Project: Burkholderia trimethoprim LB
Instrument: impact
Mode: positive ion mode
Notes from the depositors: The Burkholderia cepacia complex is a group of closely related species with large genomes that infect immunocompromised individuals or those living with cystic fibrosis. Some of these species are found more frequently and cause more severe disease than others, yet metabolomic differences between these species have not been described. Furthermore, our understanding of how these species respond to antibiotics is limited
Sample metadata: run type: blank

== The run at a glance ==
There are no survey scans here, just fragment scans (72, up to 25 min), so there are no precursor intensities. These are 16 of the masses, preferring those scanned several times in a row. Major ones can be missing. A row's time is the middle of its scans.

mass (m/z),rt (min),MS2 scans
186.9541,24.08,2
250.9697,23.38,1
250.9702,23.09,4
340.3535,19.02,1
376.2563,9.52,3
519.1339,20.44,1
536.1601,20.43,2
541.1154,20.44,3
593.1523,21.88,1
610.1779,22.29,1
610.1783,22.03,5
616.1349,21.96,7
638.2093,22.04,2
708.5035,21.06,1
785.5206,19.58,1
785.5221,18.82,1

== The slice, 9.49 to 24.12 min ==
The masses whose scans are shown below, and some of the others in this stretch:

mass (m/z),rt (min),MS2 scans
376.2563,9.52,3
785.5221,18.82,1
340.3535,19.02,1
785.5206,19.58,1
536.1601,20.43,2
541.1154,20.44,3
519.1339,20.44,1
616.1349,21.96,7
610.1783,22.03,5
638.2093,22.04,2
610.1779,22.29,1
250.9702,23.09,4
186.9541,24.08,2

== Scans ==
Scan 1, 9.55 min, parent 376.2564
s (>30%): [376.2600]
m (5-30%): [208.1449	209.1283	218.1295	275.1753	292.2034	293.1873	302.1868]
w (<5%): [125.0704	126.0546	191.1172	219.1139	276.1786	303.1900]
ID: Likely CC(C)(C)C(=O)Nc1cc(NC(=O)C(C)(C)C)cc(NC(=O)C(C)(C)C)c1 (C21H33N3O3, [M+H]+).
Chance of each structure for C21H33N3O3 [M+H]+: CC(C)(C)C(=O)Nc1cc(NC(=O)C(C)(C)C)cc(NC(=O)C(C)(C)C)c1 0.71; other 0.29
Peak formulas, by exact mass: 125.0704 C6H9N2O+; 126.0546 C6H8NO2+; 191.1172 C11H15N2O+; 208.1449 C11H18N3O+; 209.1283 C11H17N2O2+; 218.1295 C12H16N3O+; 219.1139 C12H15N2O2+; 275.1753 C16H23N2O2+ (*c1cc(NC(=O)C(C)(C)C)cc(NC(=O)C(C)(C)C)c1); 302.1868 C17H24N3O2+ (loss of C4H10O); 376.2600 C21H34N3O3+ (precursor)

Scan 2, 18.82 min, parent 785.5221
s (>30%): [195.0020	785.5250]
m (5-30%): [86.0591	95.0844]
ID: Tentative composition C41H79NaO10P+. This scan alone may not settle the call.
Peak formulas, by exact mass: 195.0020 C3H9NaO6P+; 785.5250 C41H79NaO10P+ (precursor)

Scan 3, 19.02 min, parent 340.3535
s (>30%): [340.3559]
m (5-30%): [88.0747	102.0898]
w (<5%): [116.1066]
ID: [M+H]+ of C22H45NO; a weak lead is Docosanamide, CCCCCCCCCCCCCCCCCCCCCC(N)=O or something close to it.
Peak formulas, by exact mass: 88.0747 C4H10NO+; 102.0898 C5H12NO+; 116.1066 C6H14NO+; 340.3559 C22H46NO+ (precursor)

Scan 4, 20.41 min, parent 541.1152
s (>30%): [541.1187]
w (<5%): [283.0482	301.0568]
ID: Likely siloxane background ion. This scan alone may not settle the call.

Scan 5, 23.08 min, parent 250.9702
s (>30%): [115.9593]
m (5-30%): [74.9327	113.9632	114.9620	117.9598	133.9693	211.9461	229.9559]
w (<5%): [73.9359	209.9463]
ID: Likely inorganic or metal-containing ion.

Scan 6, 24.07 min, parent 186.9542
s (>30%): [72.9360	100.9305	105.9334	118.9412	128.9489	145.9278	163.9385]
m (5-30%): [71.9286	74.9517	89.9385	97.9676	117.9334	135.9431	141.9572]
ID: Likely inorganic or metal-containing ion.

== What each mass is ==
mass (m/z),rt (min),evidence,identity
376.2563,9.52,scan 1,"likely CC(C)(C)C(=O)Nc1cc(NC(=O)C(C)(C)C)cc(NC(=O)C(C)(C)C)c1, C21H33N3O3 [M+H]+, usually a lab contaminant"
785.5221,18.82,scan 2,tentatively C41H79NaO10P+
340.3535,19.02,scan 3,"tentatively Docosanamide or an isomer, C22H45NO [M+H]+, usually a lab contaminant"
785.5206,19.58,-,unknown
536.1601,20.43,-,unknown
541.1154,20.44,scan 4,probably a siloxane background ion
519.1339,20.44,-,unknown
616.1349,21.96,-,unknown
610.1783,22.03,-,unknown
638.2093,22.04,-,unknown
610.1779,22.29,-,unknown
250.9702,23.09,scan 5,probably an inorganic or metal-containing ion
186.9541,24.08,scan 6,probably an inorganic or metal-containing ion